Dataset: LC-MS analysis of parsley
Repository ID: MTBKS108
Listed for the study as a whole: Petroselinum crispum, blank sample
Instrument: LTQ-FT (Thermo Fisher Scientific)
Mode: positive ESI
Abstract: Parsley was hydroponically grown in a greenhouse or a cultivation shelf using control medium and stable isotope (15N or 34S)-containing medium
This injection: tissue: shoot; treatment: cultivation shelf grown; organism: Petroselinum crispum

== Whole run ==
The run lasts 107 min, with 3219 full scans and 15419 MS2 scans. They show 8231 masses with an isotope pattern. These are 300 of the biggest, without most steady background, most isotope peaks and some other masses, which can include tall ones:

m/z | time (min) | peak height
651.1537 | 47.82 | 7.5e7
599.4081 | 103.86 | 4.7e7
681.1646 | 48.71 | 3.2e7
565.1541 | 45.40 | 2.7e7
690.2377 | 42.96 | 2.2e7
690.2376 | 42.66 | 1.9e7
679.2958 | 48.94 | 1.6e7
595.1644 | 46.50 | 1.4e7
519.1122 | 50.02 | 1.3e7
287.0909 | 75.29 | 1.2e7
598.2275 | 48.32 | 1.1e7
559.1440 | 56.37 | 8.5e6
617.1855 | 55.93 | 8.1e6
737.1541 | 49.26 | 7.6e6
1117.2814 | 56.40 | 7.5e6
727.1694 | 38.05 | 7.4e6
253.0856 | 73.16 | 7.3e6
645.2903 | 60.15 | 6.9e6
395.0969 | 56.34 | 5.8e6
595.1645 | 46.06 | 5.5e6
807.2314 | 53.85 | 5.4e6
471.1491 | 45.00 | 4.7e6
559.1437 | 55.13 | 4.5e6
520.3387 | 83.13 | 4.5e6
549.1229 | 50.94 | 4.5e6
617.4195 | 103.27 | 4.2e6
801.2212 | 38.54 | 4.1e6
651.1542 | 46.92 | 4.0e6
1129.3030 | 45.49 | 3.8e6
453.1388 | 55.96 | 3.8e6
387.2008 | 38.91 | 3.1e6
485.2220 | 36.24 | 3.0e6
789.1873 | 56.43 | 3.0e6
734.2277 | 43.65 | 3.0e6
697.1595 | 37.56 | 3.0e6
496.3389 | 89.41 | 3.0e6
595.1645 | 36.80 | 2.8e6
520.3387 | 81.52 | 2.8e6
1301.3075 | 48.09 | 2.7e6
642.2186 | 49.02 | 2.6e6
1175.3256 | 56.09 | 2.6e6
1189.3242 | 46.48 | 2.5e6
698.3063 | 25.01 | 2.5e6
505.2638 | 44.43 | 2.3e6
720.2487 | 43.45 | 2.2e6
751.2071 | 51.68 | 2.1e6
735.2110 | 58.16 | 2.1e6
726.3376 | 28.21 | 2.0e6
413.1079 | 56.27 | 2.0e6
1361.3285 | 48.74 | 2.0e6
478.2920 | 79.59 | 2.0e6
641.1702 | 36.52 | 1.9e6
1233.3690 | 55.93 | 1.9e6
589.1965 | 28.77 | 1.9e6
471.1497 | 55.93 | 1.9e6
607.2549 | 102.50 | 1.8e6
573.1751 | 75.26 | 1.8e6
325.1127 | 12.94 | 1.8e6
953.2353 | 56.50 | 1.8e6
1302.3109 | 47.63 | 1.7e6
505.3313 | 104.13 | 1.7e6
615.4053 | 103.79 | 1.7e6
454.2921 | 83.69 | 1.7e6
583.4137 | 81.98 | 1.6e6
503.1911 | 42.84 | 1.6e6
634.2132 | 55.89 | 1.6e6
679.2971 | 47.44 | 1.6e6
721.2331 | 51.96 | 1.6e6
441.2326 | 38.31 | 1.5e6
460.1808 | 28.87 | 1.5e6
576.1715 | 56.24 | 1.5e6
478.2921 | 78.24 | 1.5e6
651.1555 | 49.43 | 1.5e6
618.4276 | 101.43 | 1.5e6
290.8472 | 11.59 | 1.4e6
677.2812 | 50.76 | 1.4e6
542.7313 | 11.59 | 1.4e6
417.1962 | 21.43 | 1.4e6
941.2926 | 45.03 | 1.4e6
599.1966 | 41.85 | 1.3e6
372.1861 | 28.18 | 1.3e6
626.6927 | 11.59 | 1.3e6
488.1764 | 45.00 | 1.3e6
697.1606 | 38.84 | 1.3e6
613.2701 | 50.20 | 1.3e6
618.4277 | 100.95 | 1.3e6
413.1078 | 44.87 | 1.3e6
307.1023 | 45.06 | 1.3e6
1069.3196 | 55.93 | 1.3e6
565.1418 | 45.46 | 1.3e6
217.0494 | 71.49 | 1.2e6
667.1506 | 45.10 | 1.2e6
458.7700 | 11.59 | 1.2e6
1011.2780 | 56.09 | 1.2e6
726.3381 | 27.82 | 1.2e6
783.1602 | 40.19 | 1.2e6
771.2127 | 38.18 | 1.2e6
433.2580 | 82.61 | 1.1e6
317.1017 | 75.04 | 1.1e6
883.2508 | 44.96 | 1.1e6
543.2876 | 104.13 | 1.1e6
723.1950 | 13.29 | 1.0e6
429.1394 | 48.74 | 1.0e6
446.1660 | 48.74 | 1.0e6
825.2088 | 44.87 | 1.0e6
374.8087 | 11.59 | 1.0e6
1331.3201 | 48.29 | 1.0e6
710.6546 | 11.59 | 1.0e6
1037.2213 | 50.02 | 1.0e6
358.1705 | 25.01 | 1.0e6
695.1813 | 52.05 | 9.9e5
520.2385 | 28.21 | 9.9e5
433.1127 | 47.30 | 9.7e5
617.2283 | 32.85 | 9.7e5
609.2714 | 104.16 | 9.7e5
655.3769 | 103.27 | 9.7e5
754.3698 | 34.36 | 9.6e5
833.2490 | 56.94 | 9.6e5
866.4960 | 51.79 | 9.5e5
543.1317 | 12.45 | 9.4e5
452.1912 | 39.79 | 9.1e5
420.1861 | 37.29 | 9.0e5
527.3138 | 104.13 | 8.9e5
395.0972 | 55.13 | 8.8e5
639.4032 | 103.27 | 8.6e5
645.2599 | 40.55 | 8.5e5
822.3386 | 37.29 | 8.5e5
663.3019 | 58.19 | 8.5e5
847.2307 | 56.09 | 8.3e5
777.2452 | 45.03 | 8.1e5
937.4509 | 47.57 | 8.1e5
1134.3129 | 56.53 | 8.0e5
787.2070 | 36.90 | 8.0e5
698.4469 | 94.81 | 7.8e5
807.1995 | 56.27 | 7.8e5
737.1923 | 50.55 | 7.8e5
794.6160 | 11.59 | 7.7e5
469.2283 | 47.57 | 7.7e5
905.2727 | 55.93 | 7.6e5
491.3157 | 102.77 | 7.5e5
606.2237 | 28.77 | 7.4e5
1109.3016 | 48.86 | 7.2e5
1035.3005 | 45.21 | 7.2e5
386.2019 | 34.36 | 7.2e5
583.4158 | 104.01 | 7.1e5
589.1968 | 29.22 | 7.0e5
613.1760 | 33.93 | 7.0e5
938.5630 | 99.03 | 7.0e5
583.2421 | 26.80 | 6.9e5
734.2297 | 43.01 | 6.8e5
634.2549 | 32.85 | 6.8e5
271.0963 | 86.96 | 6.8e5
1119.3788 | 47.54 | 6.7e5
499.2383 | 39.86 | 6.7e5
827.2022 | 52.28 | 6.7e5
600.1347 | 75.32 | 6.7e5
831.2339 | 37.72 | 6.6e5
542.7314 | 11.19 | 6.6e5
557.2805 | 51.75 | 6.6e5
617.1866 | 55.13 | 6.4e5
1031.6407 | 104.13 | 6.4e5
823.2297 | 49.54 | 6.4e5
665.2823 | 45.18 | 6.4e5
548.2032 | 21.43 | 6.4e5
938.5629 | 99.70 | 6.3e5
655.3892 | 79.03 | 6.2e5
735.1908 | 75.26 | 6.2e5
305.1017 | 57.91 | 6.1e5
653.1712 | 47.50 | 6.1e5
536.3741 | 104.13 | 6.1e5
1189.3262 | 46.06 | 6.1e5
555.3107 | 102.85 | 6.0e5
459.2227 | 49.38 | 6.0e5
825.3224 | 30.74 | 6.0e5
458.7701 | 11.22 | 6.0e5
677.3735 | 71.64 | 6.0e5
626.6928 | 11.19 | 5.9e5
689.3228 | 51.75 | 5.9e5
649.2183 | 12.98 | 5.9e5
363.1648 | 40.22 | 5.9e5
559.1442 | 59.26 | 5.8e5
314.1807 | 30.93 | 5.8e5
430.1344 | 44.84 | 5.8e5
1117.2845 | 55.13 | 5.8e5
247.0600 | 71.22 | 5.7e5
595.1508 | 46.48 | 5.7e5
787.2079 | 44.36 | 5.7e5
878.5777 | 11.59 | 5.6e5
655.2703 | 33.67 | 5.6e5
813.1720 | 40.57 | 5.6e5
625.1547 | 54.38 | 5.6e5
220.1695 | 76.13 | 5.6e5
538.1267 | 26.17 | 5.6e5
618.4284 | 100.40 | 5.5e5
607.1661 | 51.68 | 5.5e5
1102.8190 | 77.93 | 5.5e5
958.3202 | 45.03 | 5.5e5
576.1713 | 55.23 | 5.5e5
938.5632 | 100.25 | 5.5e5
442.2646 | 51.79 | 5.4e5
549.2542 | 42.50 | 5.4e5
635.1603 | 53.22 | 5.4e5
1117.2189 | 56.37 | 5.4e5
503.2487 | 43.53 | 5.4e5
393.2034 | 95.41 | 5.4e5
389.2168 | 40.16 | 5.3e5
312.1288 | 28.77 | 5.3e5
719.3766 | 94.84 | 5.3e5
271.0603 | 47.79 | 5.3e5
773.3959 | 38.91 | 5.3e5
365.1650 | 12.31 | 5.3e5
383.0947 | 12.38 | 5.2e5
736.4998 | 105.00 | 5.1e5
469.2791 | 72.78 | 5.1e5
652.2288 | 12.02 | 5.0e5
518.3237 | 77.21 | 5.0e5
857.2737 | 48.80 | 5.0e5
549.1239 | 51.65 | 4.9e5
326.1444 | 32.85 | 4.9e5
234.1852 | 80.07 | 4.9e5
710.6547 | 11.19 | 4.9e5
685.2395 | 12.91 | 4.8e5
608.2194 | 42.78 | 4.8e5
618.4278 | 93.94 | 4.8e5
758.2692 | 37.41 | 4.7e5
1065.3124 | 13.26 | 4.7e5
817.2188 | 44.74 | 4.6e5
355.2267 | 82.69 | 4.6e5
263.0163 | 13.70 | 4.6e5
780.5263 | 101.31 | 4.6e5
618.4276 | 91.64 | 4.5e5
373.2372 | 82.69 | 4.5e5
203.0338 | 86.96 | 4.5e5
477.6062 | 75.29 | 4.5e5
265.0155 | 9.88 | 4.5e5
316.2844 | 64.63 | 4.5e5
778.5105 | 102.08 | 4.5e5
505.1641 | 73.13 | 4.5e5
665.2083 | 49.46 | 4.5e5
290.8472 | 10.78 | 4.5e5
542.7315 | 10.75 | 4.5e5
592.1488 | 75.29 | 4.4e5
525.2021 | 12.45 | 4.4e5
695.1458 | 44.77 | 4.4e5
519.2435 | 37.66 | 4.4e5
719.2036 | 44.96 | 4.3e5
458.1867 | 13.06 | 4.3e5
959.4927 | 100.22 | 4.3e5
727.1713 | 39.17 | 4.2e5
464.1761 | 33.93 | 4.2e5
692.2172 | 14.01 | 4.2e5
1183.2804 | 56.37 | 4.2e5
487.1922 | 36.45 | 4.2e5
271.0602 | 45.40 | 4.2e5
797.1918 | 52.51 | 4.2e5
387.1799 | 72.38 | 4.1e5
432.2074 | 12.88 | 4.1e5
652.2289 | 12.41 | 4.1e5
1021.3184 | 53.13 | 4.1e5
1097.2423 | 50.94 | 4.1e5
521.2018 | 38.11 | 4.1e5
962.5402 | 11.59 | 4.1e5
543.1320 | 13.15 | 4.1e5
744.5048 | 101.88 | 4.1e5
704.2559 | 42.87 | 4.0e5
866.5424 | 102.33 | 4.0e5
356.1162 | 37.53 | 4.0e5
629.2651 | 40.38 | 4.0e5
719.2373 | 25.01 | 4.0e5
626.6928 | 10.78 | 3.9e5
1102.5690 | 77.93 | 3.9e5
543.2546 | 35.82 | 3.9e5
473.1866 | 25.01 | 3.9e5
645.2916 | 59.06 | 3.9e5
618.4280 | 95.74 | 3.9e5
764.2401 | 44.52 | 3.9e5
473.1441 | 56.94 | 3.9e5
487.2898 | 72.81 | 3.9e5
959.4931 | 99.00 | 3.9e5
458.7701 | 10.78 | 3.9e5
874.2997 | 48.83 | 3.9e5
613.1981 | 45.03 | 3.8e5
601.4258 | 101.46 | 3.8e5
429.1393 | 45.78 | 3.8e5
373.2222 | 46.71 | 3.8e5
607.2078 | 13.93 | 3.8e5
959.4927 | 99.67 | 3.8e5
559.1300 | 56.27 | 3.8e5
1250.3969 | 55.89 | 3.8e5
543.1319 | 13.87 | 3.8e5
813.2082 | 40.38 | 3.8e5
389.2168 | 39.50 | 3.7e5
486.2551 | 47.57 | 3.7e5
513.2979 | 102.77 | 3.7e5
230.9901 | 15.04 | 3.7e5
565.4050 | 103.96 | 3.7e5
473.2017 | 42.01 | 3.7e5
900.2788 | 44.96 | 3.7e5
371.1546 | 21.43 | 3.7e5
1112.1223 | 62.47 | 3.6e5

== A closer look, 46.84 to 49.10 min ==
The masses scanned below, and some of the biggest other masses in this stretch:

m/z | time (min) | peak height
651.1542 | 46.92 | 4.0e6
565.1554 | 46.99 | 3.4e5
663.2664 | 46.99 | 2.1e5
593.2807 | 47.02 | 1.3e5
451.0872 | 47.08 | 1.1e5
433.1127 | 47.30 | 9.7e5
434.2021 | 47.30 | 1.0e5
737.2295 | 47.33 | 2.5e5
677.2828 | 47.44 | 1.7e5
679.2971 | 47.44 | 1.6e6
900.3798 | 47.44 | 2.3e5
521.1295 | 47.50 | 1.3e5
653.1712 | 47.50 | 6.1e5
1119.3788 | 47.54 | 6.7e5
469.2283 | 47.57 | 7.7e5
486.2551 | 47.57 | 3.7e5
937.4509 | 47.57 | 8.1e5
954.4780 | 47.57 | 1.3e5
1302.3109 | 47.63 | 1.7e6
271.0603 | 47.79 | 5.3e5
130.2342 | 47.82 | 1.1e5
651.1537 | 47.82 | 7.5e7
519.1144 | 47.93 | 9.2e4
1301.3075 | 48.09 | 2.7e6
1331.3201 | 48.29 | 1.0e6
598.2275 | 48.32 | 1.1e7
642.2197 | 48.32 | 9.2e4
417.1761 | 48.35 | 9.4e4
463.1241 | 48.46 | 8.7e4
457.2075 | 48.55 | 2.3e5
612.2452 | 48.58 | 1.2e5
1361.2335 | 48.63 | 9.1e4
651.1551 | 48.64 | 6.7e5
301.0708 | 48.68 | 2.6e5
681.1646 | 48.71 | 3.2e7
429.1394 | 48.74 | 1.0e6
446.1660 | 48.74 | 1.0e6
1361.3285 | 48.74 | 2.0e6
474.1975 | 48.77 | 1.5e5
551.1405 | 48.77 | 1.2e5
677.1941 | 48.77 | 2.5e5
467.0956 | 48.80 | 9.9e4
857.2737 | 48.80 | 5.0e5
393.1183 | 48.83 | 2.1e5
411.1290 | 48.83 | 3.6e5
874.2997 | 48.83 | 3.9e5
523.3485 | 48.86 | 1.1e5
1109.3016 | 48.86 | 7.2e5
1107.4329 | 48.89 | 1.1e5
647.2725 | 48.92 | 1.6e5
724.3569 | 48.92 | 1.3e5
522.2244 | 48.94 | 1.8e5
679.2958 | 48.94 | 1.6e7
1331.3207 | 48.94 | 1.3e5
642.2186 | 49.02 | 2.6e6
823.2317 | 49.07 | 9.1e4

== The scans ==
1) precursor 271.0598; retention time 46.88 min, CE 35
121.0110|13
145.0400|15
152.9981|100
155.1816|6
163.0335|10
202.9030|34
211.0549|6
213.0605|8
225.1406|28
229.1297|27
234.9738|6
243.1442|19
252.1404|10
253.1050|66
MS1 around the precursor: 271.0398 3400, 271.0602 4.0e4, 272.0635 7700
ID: Best ion formula, uncertain: C15H11O5+. May be an in-source fragment. Much of the strong signal is not assigned to this ion.

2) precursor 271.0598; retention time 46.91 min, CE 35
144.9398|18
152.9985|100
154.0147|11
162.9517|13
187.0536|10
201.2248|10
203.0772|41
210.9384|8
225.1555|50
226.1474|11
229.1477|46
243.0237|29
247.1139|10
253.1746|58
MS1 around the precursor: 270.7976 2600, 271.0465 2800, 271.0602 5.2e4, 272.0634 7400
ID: Best ion formula, uncertain: C15H11O5+. May be an in-source fragment. Much of the strong signal is not assigned to this ion.

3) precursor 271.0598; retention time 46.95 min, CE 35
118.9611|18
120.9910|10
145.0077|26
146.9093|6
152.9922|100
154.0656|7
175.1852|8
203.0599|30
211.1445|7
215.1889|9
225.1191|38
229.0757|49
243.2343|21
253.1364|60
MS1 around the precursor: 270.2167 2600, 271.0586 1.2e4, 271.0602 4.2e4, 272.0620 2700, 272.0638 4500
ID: Best ion formula, uncertain: C15H11O5+. May be an in-source fragment. Much of the strong signal is not assigned to this ion.

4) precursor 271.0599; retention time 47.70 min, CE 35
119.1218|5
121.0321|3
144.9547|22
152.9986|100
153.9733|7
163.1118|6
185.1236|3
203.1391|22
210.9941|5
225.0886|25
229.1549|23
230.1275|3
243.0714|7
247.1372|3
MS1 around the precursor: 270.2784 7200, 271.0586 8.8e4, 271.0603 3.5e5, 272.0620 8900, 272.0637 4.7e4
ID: Best ion formula, uncertain: C15H11O5+. This scan alone may not settle the call.

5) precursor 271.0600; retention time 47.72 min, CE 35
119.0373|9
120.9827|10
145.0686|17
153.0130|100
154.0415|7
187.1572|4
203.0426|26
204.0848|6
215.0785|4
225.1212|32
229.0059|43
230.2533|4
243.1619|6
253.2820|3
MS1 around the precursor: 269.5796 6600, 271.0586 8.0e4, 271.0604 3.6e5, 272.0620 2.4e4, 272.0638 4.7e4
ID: Best ion formula, uncertain: C15H11O5+. This scan alone may not settle the call. Much of the strong signal is not assigned to this ion.

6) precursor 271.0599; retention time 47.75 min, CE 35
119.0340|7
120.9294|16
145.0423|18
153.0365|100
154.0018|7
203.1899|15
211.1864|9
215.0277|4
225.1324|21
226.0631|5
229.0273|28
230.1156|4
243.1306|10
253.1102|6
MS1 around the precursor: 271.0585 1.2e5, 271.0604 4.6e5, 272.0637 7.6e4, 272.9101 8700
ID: Best ion formula, uncertain: C15H11O5+. This scan alone may not settle the call. Much of the strong signal is not assigned to this ion.

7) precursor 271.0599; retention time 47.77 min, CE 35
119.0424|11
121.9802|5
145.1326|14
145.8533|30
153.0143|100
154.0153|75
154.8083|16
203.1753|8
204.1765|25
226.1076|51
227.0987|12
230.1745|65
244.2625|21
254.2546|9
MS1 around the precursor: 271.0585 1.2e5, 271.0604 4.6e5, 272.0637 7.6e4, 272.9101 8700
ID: Best ion formula, uncertain: C15H11O5+. This scan alone may not settle the call. Much of the strong signal is not assigned to this ion.

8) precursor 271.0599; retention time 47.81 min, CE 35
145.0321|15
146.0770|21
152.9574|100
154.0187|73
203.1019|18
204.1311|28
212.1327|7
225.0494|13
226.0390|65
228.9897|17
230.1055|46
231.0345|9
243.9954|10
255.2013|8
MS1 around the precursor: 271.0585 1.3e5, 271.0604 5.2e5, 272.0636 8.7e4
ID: Best ion formula, uncertain: C15H11O5+. This scan alone may not settle the call. Much of the strong signal is not assigned to this ion.

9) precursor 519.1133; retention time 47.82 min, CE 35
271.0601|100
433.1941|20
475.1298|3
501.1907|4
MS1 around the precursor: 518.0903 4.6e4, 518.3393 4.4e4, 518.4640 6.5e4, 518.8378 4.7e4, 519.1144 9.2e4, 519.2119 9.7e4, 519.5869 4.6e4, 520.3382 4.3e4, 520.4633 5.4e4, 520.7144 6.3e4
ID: Best ion formula, uncertain: C24H23O13+. The spectrum may be mixed.
Peaks:
271.0601 = C15H11O5+
Chance of each structure:
Malonylgenistin, O=C(O)CC(=O)OCC1OC(Oc2cc(O)c3c(=O)c(-c4ccc(O)cc4)coc3c2)C(O)C(O)C1O as [M+H]+ 18%
O=C(O)CC(=O)OCC1OC(Oc2cc(O)c3c(=O)cc(-c4ccc(O)cc4)oc3c2)C(O)C(O)C1O as [M+H]+ 9%
Pelargonidin 3-O-(6-O-malonyl-glucoside), O=C(O)CC(=O)OCC1OC(Oc2cc3c(O)cc(O)cc3[o+]c2-c2ccc(O)cc2)C(O)C(O)C1O as [M]+ 9%
other 64%

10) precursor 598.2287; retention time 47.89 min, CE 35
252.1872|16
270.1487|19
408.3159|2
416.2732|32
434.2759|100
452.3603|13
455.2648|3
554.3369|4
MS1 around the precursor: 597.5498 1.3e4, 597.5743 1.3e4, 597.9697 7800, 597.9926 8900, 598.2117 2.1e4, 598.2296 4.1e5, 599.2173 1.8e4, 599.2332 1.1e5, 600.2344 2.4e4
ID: Formula candidates: C26H41NNaO11S+, score 0.17. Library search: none.

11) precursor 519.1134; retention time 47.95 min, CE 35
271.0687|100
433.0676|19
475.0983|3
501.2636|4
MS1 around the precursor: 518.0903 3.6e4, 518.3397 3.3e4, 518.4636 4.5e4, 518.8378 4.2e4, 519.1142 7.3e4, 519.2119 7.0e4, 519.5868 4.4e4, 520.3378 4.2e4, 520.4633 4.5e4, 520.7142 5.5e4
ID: Best ion formula, uncertain: C24H23O13+. This scan alone may not settle the call. The spectrum may be mixed.

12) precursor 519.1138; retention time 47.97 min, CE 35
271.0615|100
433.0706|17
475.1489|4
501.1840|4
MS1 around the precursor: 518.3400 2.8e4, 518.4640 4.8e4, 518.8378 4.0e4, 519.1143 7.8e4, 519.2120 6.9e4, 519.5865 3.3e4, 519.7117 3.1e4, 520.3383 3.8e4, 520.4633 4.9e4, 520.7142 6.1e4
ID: Best ion formula, uncertain: C24H23O13+. This scan alone may not settle the call. The spectrum may be mixed.

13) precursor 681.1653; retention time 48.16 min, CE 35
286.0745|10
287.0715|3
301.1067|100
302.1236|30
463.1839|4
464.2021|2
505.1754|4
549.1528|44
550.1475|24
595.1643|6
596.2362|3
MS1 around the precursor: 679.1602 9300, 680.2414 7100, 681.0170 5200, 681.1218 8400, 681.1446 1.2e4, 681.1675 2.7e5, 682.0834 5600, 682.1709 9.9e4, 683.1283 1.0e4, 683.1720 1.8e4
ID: Formula candidates: C24H34N4O17P+, score 0.09. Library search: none.

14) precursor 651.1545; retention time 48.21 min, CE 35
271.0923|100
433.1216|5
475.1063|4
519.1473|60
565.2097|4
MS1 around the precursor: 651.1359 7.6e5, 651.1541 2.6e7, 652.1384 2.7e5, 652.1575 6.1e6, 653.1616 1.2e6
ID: Formula candidates: C21H37N2O17P2+, score 0.35. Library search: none.

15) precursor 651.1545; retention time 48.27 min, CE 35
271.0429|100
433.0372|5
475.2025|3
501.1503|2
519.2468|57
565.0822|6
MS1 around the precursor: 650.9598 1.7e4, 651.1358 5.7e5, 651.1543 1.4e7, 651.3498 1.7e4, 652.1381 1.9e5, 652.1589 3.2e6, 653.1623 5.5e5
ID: Composition C29H31O17+; not identified further. This scan alone may not settle the call.

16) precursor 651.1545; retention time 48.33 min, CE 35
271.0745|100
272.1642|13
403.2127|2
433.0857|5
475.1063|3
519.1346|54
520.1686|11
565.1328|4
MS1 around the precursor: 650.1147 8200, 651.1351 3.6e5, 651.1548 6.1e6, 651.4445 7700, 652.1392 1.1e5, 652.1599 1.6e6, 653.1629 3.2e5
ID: Composition C29H31O17+; not identified further. This scan alone may not settle the call.
Peaks:
271.0745 = C19H11O2+
519.1346 = C21H27O15+

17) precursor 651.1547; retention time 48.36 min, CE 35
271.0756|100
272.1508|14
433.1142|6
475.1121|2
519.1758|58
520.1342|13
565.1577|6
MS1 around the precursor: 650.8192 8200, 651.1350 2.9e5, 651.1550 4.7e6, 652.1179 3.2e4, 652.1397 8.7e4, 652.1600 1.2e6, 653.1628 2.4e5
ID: Composition C29H31O17+; not identified further. This scan alone may not settle the call.
Peaks:
271.0756 = C19H11O2+
433.1142 = C21H21O10+
520.1342 = C28H24O10+•
565.1577 = C26H29O14+

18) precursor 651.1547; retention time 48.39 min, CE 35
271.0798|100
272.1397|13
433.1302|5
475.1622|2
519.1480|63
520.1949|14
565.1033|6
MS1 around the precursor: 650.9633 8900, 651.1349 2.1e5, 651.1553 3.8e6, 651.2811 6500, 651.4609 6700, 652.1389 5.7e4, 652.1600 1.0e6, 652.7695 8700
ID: Composition C29H31O17+; not identified further. This scan alone may not settle the call.

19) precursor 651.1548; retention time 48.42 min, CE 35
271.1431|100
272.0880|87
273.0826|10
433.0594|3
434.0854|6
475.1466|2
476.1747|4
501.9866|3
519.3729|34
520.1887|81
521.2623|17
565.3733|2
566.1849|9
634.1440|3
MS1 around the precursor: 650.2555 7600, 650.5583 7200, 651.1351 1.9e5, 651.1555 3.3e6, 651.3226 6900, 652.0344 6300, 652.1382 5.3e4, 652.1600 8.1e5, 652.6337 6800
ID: Composition C29H31O17+; not identified further. This scan alone may not settle the call. Much of the strong signal is not assigned to this ion.

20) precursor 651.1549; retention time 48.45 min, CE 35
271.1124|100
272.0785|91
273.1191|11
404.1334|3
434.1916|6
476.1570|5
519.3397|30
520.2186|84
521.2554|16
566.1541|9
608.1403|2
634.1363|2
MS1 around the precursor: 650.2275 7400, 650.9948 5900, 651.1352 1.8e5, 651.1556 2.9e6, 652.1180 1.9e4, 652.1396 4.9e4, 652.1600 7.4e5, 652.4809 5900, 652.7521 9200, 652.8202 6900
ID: Composition C29H31O17+; not identified further. This scan alone may not settle the call. Much of the strong signal is not assigned to this ion.

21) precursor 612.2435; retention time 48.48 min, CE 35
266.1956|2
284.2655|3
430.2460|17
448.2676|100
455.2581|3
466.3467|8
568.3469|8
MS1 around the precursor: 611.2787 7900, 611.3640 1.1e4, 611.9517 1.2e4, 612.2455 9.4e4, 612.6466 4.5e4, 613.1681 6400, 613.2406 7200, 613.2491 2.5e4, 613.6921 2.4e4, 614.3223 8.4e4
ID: Formula candidates: C27H43NNaO11S+, score 0.13. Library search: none.

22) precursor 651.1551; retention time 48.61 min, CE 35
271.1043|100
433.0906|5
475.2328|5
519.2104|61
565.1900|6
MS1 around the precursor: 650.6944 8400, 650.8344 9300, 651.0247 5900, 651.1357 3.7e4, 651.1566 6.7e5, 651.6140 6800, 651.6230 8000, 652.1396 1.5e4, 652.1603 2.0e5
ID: Composition C29H31O17+; not identified further. This scan alone may not settle the call.

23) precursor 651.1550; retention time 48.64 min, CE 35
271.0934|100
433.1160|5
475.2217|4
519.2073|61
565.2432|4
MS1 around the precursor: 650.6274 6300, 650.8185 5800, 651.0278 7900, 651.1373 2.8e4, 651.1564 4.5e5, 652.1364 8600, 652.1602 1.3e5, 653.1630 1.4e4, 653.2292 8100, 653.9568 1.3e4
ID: Composition C29H31O17+; not identified further. This scan alone may not settle the call. Much of the strong signal is not assigned to this ion.

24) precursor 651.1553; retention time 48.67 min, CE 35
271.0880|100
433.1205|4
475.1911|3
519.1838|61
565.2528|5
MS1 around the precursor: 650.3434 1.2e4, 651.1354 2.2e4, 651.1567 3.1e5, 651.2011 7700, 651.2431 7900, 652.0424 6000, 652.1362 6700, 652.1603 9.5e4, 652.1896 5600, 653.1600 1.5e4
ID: Formula candidates: C21H37N2O17P2+, score 0.18. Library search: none.

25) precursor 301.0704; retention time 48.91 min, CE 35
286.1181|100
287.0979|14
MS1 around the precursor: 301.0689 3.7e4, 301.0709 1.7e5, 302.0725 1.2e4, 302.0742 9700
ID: Best ion formula, uncertain: C16H13O6+. This scan alone may not settle the call. Much of the strong signal is not assigned to this ion.

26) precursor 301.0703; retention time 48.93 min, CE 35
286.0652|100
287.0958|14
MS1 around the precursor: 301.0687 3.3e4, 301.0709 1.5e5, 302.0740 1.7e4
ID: Best ion formula, uncertain: C16H13O6+. This scan alone may not settle the call. Much of the strong signal is not assigned to this ion.

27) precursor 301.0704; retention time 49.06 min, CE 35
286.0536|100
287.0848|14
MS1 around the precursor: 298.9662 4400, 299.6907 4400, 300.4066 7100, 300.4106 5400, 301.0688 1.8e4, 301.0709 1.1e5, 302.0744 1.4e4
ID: Best ion formula, uncertain: C16H13O6+. Much of the strong signal is not assigned to this ion.

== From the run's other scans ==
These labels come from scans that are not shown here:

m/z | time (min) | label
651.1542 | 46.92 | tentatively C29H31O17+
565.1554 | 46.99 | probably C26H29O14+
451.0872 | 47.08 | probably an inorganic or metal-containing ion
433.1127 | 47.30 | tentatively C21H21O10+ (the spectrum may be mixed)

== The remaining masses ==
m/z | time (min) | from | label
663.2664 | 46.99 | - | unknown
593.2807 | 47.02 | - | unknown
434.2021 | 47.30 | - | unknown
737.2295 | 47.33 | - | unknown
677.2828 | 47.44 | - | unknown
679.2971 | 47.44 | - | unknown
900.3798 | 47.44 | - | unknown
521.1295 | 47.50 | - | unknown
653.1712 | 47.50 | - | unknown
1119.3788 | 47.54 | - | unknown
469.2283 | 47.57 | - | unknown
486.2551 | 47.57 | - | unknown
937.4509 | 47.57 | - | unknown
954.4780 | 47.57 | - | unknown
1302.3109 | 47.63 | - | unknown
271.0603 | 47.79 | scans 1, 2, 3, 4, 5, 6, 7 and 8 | tentatively C15H11O5+ (the spectrum may be mixed)
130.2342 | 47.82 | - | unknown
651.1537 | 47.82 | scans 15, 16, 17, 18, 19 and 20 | probably C29H31O17+
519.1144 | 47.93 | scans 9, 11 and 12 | tentatively C24H23O13+ (the spectrum may be mixed)
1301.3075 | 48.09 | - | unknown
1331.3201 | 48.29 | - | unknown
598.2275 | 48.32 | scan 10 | unknown
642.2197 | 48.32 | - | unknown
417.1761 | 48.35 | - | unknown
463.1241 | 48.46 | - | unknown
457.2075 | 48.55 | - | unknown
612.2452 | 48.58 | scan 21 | unknown
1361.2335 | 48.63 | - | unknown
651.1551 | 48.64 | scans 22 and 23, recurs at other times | probably C29H31O17+ (perhaps background, or a peak's tail)
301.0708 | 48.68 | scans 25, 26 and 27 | tentatively C16H13O6+ (the spectrum may be mixed)
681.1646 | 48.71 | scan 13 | unknown
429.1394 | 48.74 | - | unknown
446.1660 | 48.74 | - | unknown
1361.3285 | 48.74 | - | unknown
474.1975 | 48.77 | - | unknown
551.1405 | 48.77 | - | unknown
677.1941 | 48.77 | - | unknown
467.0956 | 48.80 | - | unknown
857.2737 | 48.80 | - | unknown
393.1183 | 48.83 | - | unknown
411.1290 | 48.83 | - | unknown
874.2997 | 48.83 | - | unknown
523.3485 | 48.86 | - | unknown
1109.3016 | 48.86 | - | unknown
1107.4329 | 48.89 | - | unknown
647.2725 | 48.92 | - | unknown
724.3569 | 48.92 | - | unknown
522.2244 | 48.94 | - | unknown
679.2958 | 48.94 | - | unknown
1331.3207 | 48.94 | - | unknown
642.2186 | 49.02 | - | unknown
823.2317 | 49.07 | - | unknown